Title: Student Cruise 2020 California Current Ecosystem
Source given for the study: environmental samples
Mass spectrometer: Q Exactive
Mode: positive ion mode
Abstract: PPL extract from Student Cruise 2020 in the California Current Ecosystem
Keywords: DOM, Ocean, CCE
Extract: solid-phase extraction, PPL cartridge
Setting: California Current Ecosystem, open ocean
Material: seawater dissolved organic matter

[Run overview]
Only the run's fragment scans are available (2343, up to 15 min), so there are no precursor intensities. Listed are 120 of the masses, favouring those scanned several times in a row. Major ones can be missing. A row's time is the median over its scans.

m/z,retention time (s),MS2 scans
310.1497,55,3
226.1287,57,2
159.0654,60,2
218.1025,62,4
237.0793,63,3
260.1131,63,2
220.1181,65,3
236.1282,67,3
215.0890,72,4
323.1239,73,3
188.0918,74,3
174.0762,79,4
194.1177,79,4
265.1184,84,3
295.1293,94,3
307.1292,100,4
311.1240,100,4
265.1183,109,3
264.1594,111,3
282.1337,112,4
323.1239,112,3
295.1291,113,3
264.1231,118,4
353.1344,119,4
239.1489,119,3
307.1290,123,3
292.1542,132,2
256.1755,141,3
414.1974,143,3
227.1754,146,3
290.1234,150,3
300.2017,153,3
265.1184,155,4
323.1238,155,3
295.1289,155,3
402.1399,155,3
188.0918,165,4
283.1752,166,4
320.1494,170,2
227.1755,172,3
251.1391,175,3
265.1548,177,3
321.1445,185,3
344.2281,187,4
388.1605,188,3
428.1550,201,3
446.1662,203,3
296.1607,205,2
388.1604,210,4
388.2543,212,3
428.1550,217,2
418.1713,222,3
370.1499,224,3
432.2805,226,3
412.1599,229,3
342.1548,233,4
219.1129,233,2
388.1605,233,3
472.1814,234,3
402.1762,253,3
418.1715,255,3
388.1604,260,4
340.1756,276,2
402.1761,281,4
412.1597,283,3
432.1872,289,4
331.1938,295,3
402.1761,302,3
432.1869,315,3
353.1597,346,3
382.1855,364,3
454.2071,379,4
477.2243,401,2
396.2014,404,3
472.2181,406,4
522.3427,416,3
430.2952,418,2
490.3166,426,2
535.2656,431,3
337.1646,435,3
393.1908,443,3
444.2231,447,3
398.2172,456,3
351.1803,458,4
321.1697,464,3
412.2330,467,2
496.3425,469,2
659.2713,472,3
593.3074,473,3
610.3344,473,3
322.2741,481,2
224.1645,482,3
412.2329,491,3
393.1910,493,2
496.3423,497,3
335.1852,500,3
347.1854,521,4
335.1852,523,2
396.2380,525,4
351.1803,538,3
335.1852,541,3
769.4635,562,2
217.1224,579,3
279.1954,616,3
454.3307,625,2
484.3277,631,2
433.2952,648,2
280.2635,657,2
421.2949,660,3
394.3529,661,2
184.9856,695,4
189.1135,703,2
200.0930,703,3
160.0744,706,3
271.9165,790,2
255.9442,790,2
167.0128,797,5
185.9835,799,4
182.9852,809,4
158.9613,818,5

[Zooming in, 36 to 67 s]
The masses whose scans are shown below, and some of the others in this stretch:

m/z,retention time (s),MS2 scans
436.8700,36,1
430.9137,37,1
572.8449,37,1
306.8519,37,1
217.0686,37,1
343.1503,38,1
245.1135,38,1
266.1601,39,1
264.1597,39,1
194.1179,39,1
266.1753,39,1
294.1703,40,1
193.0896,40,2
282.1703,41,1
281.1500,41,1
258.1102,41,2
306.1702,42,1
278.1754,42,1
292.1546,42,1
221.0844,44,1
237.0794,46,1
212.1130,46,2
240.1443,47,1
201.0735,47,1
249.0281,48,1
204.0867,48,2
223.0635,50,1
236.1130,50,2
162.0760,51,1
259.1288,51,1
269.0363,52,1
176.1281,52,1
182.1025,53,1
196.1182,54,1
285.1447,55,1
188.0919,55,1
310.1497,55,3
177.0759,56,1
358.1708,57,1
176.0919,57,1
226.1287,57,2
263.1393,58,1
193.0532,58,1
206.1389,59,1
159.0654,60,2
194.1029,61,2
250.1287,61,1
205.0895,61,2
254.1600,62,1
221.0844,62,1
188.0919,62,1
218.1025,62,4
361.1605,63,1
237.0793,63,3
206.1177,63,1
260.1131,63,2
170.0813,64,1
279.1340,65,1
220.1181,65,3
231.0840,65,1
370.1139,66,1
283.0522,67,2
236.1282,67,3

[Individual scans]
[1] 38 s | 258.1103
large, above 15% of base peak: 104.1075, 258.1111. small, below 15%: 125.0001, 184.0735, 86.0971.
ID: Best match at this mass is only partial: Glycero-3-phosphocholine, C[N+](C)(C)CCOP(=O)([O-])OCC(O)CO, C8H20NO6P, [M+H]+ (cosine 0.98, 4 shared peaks). Tentative formulas, best first: C8H21NO6P+ 0.47; C10H21KNO4+ 0.13. Low-mass fragments fit 104.1075 C5H14NO+, 86.0971 C5H12N+. Commonly read as 104.1075 (choline), though other structures fit.

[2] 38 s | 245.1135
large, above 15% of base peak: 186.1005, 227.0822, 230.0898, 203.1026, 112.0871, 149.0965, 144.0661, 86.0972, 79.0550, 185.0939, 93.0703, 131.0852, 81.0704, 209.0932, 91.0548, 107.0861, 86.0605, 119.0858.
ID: [M+H]+ of C10H16N2O5, probably Palythine, COC1=C(NCC(=O)O)CC(O)(CO)CC1=N. Confidence 0.74. Likely class: Carboxylic acids and derivatives. A better scan would help confirm this.
Peak assignments: 230.0898 C9H14N2O5+•; 209.0932 C10H13N2O3+; 203.1026 C8H15N2O4+; 144.0661 C6H10NO3+; 119.0858 C9H11+; 107.0861 C8H11+; 93.0703 C7H9+; 91.0548 C7H7+; 86.0972 C5H12N+; 86.0605 C4H8NO+; 81.0704 C6H9+; 79.0550 C6H7+
Ranked candidates for C10H16N2O5 [M+H]+: Palythine, COC1=C(NCC(=O)O)CC(O)(CO)CC1=N (74%); something else (26%)

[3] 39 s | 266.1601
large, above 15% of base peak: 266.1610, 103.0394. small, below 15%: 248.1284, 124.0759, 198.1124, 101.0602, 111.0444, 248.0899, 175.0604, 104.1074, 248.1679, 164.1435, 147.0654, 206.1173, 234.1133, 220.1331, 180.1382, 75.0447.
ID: Ion formula probably C11H24NO6+. A better scan would help confirm this. Confidence 0.81.
Peak assignments: 266.1610 C11H24NO6+ precursor; 198.1124 C10H16NO3+; 147.0654 C6H11O4+; 124.0759 C7H10NO+; 111.0444 C6H7O2+; 104.1074 C5H14NO+; 103.0394 C4H7O3+; 101.0602 C5H9O2+; 75.0447 C3H7O2+

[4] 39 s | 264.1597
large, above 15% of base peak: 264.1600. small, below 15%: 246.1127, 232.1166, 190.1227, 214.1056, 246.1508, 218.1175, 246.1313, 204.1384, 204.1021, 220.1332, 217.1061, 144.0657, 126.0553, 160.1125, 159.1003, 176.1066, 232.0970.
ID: Ion formula probably C15H22NO3+. Confidence 0.69.
Peak assignments: 264.1600 C15H22NO3+ precursor; 246.1508 C15H20NO2+; 220.1332 C13H18NO2+; 218.1175 C13H16NO2+; 204.1384 C13H18NO+; 204.1021 C12H14NO2+; 190.1227 C12H16NO+; 160.1125 C11H14N+; 144.0657 C6H10NO3+; 126.0553 C6H8NO2+

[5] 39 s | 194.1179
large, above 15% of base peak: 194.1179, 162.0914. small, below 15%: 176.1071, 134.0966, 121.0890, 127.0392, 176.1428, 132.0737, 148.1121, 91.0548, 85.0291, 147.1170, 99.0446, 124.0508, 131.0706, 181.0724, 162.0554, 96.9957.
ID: Ion formula C11H16NO2+; adduct and structure open. Confidence 1.00.
Peak assignments: 194.1179 C11H16NO2+ precursor; 176.1071 C11H14NO+; 162.0914 C10H12NO+; 148.1121 C10H14N+; 134.0966 C9H12N+; 121.0890 C8H11N+•; 99.0446 C5H7O2+; 91.0548 C7H7+; 85.0291 C4H5O2+

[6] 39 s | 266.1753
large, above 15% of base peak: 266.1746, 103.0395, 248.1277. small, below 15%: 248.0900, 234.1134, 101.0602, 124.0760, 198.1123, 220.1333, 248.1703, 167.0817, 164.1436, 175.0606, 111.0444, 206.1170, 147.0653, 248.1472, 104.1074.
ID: Ion formula probably C15H24NO3+.

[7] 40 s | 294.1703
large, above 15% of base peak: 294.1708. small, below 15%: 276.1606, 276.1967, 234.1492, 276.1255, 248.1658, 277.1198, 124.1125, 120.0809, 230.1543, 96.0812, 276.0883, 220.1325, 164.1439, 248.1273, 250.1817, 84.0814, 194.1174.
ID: Ion formula probably C16H24NO4+. A better scan would help confirm this. Confidence 0.78.
Peak assignments: 294.1708 C16H24NO4+ precursor; 276.1606 C16H22NO3+; 250.1817 C15H24NO2+; 248.1658 C15H22NO2+; 234.1492 C14H20NO2+; 230.1543 C15H20NO+; 164.1439 C11H18N+; 124.1125 C8H14N+; 120.0809 C8H10N+; 96.0812 C6H10N+; 84.0814 C5H10N+

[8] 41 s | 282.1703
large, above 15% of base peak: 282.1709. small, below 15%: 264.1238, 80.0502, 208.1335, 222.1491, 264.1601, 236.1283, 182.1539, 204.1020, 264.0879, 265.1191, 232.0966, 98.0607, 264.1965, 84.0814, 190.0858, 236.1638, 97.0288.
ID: Ion formula C15H24NO4+; adduct and structure open. Confidence 0.98.
Peak assignments: 282.1709 C15H24NO4+ precursor; 264.1601 C15H22NO3+; 236.1283 C13H18NO3+; 222.1491 C13H20NO2+; 208.1335 C12H18NO2+; 204.1020 C12H14NO2+; 182.1539 C11H20NO+; 98.0607 C5H8NO+; 97.0288 C5H5O2+; 84.0814 C5H10N+; 80.0502 C5H6N+

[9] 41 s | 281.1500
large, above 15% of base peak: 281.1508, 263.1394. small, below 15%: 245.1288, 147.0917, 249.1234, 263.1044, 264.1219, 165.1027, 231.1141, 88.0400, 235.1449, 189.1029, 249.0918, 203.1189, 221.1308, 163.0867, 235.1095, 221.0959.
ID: Ion formula C14H21N2O4+; adduct and structure open. Confidence 0.99.
Peak assignments: 281.1508 C14H21N2O4+ precursor; 263.1394 C14H19N2O3+; 245.1288 C14H17N2O2+; 235.1449 C13H19N2O2+; 235.1095 C12H15N2O3+; 231.1141 C13H15N2O2+; 203.1189 C12H15N2O+; 189.1029 C11H13N2O+; 165.1027 C9H13N2O+; 163.0867 C9H11N2O+; 147.0917 C9H11N2+; 88.0400 C3H6NO2+

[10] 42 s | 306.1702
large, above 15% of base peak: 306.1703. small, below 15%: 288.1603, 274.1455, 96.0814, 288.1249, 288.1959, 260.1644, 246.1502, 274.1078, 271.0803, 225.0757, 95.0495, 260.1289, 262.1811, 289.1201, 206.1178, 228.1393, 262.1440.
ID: Ion formula C17H24NO4+; adduct and structure open. Confidence 0.99.
Peak assignments: 306.1703 C17H24NO4+ precursor; 288.1603 C17H22NO3+; 274.1455 C16H20NO3+; 262.1811 C16H24NO2+; 262.1440 C15H20NO3+; 260.1289 C15H18NO3+; 246.1502 C15H20NO2+; 228.1393 C15H18NO+; 206.1178 C12H16NO2+; 96.0814 C6H10N+; 95.0495 C6H7O+

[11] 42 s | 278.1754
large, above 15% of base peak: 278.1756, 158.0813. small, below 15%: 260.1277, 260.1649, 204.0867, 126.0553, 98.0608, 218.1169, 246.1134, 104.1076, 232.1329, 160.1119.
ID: Ion formula probably C16H24NO3+. Confidence 0.84.
Peak assignments: 278.1756 C16H24NO3+ precursor; 260.1649 C16H22NO2+; 160.1119 C11H14N+; 158.0813 C7H12NO3+; 126.0553 C6H8NO2+; 104.1076 C5H14NO+; 98.0608 C5H8NO+

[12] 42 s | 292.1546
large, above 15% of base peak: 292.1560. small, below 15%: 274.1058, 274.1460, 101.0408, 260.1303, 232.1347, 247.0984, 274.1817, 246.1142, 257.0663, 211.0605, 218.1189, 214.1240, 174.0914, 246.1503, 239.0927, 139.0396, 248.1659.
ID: Ion formula probably C16H22NO4+. Confidence 0.88.
Peak assignments: 292.1560 C16H22NO4+ precursor; 248.1659 C15H22NO2+; 247.0984 C14H15O4+; 246.1503 C15H20NO2+; 246.1142 C14H16NO3+; 232.1347 C14H18NO2+; 218.1189 C13H16NO2+; 214.1240 C14H16NO+; 174.0914 C11H12NO+; 139.0396 C7H7O3+
Ranked candidates for C16H21NO4 [M+H]+: 4-cyano-4-(3,4-dimethoxyphenyl)-5-methylhexanoic acid, COc1ccc(C(C#N)(CCC(=O)O)C(C)C)cc1OC (14%); something else (86%)

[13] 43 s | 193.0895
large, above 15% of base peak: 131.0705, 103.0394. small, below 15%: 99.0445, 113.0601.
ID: C8H17O3S+; most likely C8H17O3S as [M]+. No structure assigned. Confidence 0.74.
Peak assignments: 131.0705 C6H11O3+; 113.0601 C6H9O2+; 103.0394 C4H7O3+; 99.0445 C5H7O2+
Ranked candidates for C8H17O3S [M]+: COC(=O)CC(O)CC[S+](C)C (in silico) (14%); something else (86%)

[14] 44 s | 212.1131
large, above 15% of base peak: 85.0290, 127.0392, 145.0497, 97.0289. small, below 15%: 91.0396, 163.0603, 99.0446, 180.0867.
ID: [M+NH4]+ of C7H14O6; a weak lead is Methyl beta-galactoside, COC1OC(CO)C(O)C(O)C1O or something close to it. Confidence 0.51. Likely class: Organooxygen compounds.
Peak assignments: 180.0867 C6H14NO5+; 163.0603 C6H11O5+; 145.0497 C6H9O4+; 127.0392 C6H7O3+; 99.0446 C5H7O2+; 97.0289 C5H5O2+; 91.0396 C3H7O3+; 85.0290 C4H5O2+

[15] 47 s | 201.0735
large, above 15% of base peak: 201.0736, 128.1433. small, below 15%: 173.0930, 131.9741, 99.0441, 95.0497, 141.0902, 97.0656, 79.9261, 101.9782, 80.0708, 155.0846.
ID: Ion formula probably C7H14NaO5+. A better scan would help confirm this.

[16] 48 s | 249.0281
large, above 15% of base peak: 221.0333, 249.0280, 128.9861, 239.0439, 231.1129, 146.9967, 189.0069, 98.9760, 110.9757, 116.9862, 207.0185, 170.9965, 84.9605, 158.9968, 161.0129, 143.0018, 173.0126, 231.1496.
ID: Likely calcium adduct ion: CaC7H13O7+. Confidence 0.84.

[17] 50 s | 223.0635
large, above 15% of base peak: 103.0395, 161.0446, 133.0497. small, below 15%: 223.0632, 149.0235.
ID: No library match. No confident formula. Low-mass fragments fit 103.0395 C4H7O3+.

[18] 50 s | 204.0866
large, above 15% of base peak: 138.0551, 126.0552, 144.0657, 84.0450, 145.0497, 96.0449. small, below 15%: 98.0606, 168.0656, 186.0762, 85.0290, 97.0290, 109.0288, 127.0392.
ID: Ion formula C8H14NO5+; adduct and structure open. Confidence 1.00. Likely class: Organooxygen compounds. Possibly formed in the source.
Peak assignments: 186.0762 C8H12NO4+; 168.0656 C8H10NO3+; 145.0497 C6H9O4+; 144.0657 C6H10NO3+; 138.0551 C7H8NO2+; 127.0392 C6H7O3+; 126.0552 C6H8NO2+; 109.0288 C6H5O2+; 98.0606 C5H8NO+; 97.0290 C5H5O2+; 96.0449 C5H6NO+; 85.0290 C4H5O2+; 84.0450 C4H6NO+

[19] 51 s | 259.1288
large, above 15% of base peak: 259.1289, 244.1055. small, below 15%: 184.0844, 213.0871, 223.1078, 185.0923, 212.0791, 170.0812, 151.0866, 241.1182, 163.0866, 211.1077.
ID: C11H19N2O5+; most likely C11H18N2O5 as [M+H]+. No structure assigned. Confidence 1.00.
Peak assignments: 259.1289 C11H19N2O5+ precursor; 244.1055 C10H16N2O5+•; 223.1078 C11H15N2O3+; 213.0871 C9H13N2O4+; 212.0791 C9H12N2O4+•; 211.1077 C10H15N2O3+; 185.0923 C8H13N2O3+; 184.0844 C8H12N2O3+•; 170.0812 C8H12NO3+; 163.0866 C9H11N2O+; 151.0866 C8H11N2O+
Ranked candidates for C11H18N2O5 [M+H]+: aplysiapalythine C, CN=C1CC(O)(CO)CC(NCC(=O)O)=C1OC (29%); COC1=C(NC=C(O)CO)CC(O)(CO)CC1=N (in silico) (6%); something else (65%)

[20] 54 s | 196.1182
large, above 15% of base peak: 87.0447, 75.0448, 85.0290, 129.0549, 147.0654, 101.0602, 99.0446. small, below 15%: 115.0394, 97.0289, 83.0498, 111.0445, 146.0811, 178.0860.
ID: C7H18NO5+; most likely C7H14O5 as [M+NH4]+. No structure assigned. Confidence 0.97. Likely class: Organooxygen compounds.
Peak assignments: 147.0654 C6H11O4+; 129.0549 C6H9O3+; 115.0394 C5H7O3+; 111.0445 C6H7O2+; 101.0602 C5H9O2+; 99.0446 C5H7O2+; 97.0289 C5H5O2+; 87.0447 C4H7O2+; 85.0290 C4H5O2+; 83.0498 C5H7O+; 75.0448 C3H7O2+
Ranked candidates for C7H14O5 [M+NH4]+: 2-(dimethoxymethyl)oxolane-3,4-diol, COC(OC)C1OCC(O)C1O (4%); 5-(hydroxymethyl)-2,4-dimethoxyoxolan-3-ol, COC1OC(CO)C(OC)C1O (3%); 2-(hydroxymethyl)-4,5-dimethoxyoxolan-3-ol, COC1OC(CO)C(O)C1OC (3%); something else (90%)

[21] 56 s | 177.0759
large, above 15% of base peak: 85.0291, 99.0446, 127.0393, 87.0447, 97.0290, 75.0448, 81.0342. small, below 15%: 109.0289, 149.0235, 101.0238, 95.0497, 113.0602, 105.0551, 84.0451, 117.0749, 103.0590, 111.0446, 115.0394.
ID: Ion formula C7H13O5+; adduct and structure open. Possibly formed in the source. Confidence 1.00.
Peak assignments: 127.0393 C6H7O3+; 115.0394 C5H7O3+; 113.0602 C6H9O2+; 111.0446 C6H7O2+; 109.0289 C6H5O2+; 105.0551 C4H9O3+; 101.0238 C4H5O3+; 99.0446 C5H7O2+; 97.0290 C5H5O2+; 95.0497 C6H7O+; 87.0447 C4H7O2+; 85.0291 C4H5O2+; 81.0342 C5H5O+; 75.0448 C3H7O2+

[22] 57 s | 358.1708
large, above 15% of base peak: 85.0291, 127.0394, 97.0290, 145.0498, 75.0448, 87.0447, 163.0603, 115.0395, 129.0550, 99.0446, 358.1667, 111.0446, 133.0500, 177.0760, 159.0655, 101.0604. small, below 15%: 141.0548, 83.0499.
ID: C13H28NO10+; most likely C13H24O10 as [M+NH4]+. No structure assigned. Confidence 0.98. Likely class: Organooxygen compounds.
Peak assignments: 177.0760 C7H13O5+; 163.0603 C6H11O5+; 159.0655 C7H11O4+; 145.0498 C6H9O4+; 141.0548 C7H9O3+; 133.0500 C5H9O4+; 129.0550 C6H9O3+; 127.0394 C6H7O3+; 115.0395 C5H7O3+; 111.0446 C6H7O2+; 101.0604 C5H9O2+; 99.0446 C5H7O2+; 97.0290 C5H5O2+; 87.0447 C4H7O2+; 85.0291 C4H5O2+; 83.0499 C5H7O+; 75.0448 C3H7O2+

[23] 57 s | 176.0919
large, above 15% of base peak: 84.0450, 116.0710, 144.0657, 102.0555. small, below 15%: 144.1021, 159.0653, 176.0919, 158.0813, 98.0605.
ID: Tentatively dimethyl 2-aminopentanedioate, COC(=O)CCC(N)C(=O)OC (C7H13NO4, [M+H]+). Confidence 0.70. Likely class: Carboxylic acids and derivatives.
Peak assignments: 176.0919 C7H14NO4+ precursor; 159.0653 C7H11O4+; 158.0813 C7H12NO3+; 144.0657 C6H10NO3+; 116.0710 C5H10NO2+; 102.0555 C4H8NO2+; 98.0605 C5H8NO+; 84.0450 C4H6NO+
Ranked candidates for C7H13NO4 [M+H]+: dimethyl 2-aminopentanedioate, COC(=O)CCC(N)C(=O)OC (70%); something else (30%)

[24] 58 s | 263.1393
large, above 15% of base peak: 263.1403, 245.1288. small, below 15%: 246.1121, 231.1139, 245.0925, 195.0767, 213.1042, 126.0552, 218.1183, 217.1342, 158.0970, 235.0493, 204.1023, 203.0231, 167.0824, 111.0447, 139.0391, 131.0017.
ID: C14H19N2O3+; most likely C14H18N2O3 as [M+H]+. No structure assigned. Confidence 0.83.
Peak assignments: 263.1403 C14H19N2O3+ precursor; 245.1288 C14H17N2O2+; 231.1139 C13H15N2O2+; 218.1183 C13H16NO2+; 217.1342 C13H17N2O+; 204.1023 C12H14NO2+; 195.0767 C9H11N2O3+; 167.0824 C8H11N2O2+; 158.0970 C11H12N+; 139.0391 C7H7O3+; 126.0552 C6H8NO2+; 111.0447 C6H7O2+
Ranked candidates for C14H18N2O3 [M+H]+: Prolylyphenylalanine, O=C(O)C(Cc1ccccc1)NC(=O)C1CCCN1 (50%); 5-amino-5-oxo-2-(3-phenylprop-2-enylamino)pentanoic acid, NC(=O)CCC(NCC=Cc1ccccc1)C(=O)O (5%); something else (45%)

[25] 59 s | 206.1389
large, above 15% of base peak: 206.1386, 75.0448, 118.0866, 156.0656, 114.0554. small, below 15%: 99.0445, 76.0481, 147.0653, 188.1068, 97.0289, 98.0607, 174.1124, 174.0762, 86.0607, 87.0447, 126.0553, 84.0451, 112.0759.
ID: Ion formula C9H20NO4+; adduct and structure open. Confidence 0.91.
Peak assignments: 206.1386 C9H20NO4+ precursor; 174.1124 C8H16NO3+; 147.0653 C6H11O4+; 126.0553 C6H8NO2+; 118.0866 C5H12NO2+; 112.0759 C6H10NO+; 99.0445 C5H7O2+; 98.0607 C5H8NO+; 97.0289 C5H5O2+; 87.0447 C4H7O2+; 86.0607 C4H8NO+; 84.0451 C4H6NO+; 75.0448 C3H7O2+

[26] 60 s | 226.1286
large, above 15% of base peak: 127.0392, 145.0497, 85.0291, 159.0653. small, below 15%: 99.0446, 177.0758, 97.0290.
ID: C8H20NO6+; most likely C8H16O6 as [M+NH4]+. No structure assigned. Confidence 0.98. Likely class: Organooxygen compounds.
Peak assignments: 177.0758 C7H13O5+; 159.0653 C7H11O4+; 145.0497 C6H9O4+; 127.0392 C6H7O3+; 99.0446 C5H7O2+; 97.0290 C5H5O2+; 85.0291 C4H5O2+

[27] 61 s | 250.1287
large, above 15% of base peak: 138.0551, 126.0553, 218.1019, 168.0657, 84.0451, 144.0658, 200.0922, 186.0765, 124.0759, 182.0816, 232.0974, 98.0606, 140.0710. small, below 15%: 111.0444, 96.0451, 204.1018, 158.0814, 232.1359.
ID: C10H20NO6+; most likely C10H19NO6 as [M+H]+. No structure assigned. Confidence 0.96. Likely class: Organooxygen compounds.
Peak assignments: 200.0922 C9H14NO4+; 186.0765 C8H12NO4+; 182.0816 C9H12NO3+; 168.0657 C8H10NO3+; 158.0814 C7H12NO3+; 144.0658 C6H10NO3+; 140.0710 C7H10NO2+; 138.0551 C7H8NO2+; 126.0553 C6H8NO2+; 124.0759 C7H10NO+; 111.0444 C6H7O2+; 98.0606 C5H8NO+; 96.0451 C5H6NO+; 84.0451 C4H6NO+

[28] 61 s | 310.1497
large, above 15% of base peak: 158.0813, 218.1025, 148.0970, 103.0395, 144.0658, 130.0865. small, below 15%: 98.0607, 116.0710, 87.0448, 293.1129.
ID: C12H24NO8+; most likely C12H23NO8 as [M+H]+. No structure assigned. Confidence 0.92.
Peak assignments: 218.1025 C9H16NO5+; 158.0813 C7H12NO3+; 148.0970 C6H14NO3+; 144.0658 C6H10NO3+; 130.0865 C6H12NO2+; 116.0710 C5H10NO2+; 103.0395 C4H7O3+; 98.0607 C5H8NO+; 87.0448 C4H7O2+
Ranked candidates for C12H23NO8 [M+H]+: COC1OC(CC2(CO)NCC(O)C2O)C(O)C(O)C1O (7%); COC1OC(CN2CC(O)C(O)C2CO)C(O)C(O)C1O (5%); something else (88%)

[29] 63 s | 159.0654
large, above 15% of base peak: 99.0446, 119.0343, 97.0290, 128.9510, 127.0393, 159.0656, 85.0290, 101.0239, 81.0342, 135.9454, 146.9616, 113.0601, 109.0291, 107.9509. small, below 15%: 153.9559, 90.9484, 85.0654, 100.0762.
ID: Comes out with scan 23, and the two masses fit one molecule, C7H13NO4, as [M+H]+ there and [M+H-NH3]+ here. The ion is then C7H11O4+.
Peak assignments: 159.0656 C7H11O4+ precursor; 127.0393 C6H7O3+; 119.0343 C4H7O4+; 113.0601 C6H9O2+; 109.0291 C6H5O2+; 101.0239 C4H5O3+; 99.0446 C5H7O2+; 97.0290 C5H5O2+; 85.0654 C5H9O+; 85.0290 C4H5O2+; 81.0342 C5H5O+

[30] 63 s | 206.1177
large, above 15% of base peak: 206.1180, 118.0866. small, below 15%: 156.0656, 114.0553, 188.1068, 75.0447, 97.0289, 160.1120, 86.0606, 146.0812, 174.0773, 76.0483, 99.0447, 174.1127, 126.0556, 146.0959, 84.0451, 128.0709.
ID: Ion formula C12H16NO2+; adduct and structure open. Confidence 0.97.
Peak assignments: 206.1180 C12H16NO2+ precursor; 160.1120 C11H14N+; 128.0709 C6H10NO2+; 126.0556 C6H8NO2+; 118.0866 C5H12NO2+; 114.0553 C5H8NO2+; 99.0447 C5H7O2+; 97.0289 C5H5O2+; 86.0606 C4H8NO+; 84.0451 C4H6NO+; 75.0447 C3H7O2+

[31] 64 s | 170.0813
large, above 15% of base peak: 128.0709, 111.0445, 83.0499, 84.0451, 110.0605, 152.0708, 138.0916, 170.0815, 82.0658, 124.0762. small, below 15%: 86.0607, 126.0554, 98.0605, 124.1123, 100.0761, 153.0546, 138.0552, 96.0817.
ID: Ion formula C8H12NO3+; adduct and structure open. Possibly formed in the source. Confidence 1.00.
Peak assignments: 170.0815 C8H12NO3+ precursor; 153.0546 C8H9O3+; 152.0708 C8H10NO2+; 138.0552 C7H8NO2+; 128.0709 C6H10NO2+; 126.0554 C6H8NO2+; 124.0762 C7H10NO+; 111.0445 C6H7O2+; 110.0605 C6H8NO+; 100.0761 C5H10NO+; 98.0605 C5H8NO+; 96.0817 C6H10N+; 86.0607 C4H8NO+; 84.0451 C4H6NO+; 83.0499 C5H7O+; 82.0658 C5H8N+

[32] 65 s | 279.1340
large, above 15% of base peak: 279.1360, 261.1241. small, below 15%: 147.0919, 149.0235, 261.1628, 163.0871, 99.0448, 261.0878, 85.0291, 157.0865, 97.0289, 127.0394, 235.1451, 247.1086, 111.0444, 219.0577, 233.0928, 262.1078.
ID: C14H19N2O4+; most likely C14H18N2O4 as [M+H]+. No structure assigned. Confidence 0.85.
Peak assignments: 279.1360 C14H19N2O4+ precursor; 262.1078 C14H16NO4+; 261.1241 C14H17N2O3+; 247.1086 C13H15N2O3+; 235.1451 C13H19N2O2+; 233.0928 C12H13N2O3+; 163.0871 C9H11N2O+; 157.0865 C8H13O3+; 149.0235 C8H5O3+; 147.0919 C9H11N2+; 127.0394 C6H7O3+; 111.0444 C6H7O2+; 99.0448 C5H7O2+; 97.0289 C5H5O2+; 85.0291 C4H5O2+

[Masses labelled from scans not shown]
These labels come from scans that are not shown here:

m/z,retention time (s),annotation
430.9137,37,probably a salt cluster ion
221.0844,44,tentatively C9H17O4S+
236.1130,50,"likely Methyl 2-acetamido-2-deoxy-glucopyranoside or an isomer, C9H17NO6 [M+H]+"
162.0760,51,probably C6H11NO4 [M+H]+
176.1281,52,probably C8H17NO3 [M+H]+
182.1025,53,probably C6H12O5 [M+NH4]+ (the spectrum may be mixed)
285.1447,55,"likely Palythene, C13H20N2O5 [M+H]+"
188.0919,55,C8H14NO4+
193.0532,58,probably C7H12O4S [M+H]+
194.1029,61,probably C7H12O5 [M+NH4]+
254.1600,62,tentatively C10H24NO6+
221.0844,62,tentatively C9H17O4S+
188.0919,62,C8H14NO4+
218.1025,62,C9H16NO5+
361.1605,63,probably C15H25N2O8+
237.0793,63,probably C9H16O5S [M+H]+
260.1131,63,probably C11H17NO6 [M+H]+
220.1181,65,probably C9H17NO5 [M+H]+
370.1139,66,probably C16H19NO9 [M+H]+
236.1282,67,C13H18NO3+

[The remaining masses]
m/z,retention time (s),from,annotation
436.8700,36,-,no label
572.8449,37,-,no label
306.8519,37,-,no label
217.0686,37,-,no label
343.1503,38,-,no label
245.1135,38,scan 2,"likely Palythine, C10H16N2O5 [M+H]+"
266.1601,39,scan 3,tentatively C11H24NO6+
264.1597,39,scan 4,tentatively C15H22NO3+
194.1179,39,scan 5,C11H16NO2+
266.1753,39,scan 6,tentatively C15H24NO3+
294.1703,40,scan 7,tentatively C16H24NO4+
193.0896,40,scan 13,probably C8H17O3S [M]+
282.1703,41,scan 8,C15H24NO4+
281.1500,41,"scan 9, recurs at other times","C14H21N2O4+ (perhaps background, or a peak's tail)"
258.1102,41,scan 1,no label
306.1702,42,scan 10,C17H24NO4+
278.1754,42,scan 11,tentatively C16H24NO3+
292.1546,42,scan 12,tentatively C16H22NO4+
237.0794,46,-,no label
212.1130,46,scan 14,"tentatively Methyl beta-galactoside or an isomer, C7H14O6 [M+NH4]+"
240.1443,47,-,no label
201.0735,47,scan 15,tentatively C7H14NaO5+
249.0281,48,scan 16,probably a calcium adduct ion
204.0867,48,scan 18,C8H14NO5+
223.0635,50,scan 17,no label
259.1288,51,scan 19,probably C11H18N2O5 [M+H]+
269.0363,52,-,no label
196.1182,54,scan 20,probably C7H14O5 [M+NH4]+
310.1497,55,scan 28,probably C12H23NO8 [M+H]+
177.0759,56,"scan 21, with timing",probably [M+H]+ of the molecule that gives 194.1029 (C7H12O5)
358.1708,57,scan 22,probably C13H24O10 [M+NH4]+
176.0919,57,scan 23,"tentatively dimethyl 2-aminopentanedioate, C7H13NO4 [M+H]+"
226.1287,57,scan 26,probably C8H16O6 [M+NH4]+
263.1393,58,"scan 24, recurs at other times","probably C14H18N2O3 [M+H]+ (perhaps background, or a peak's tail)"
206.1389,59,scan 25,C9H20NO4+
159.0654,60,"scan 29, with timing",probably [M+H-NH3]+ of the molecule that gives 176.0919 (tentatively dimethyl 2-aminopentanedioate)
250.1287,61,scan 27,probably C10H19NO6 [M+H]+
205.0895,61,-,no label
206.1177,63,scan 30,C12H16NO2+
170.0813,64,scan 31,C8H12NO3+
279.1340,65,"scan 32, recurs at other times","probably C14H18N2O4 [M+H]+ (perhaps background, or a peak's tail)"
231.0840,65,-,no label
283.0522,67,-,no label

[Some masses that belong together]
- At 57 s, 2 masses probably come from one molecule, tentatively dimethyl 2-aminopentanedioate (C7H13NO4): 176.0919 [M+H]+ and 159.0654 [M+H-NH3]+.
- At 61 s, 2 masses probably come from one molecule, C7H12O5: 194.1029 [M+NH4]+ and 177.0759 [M+H]+.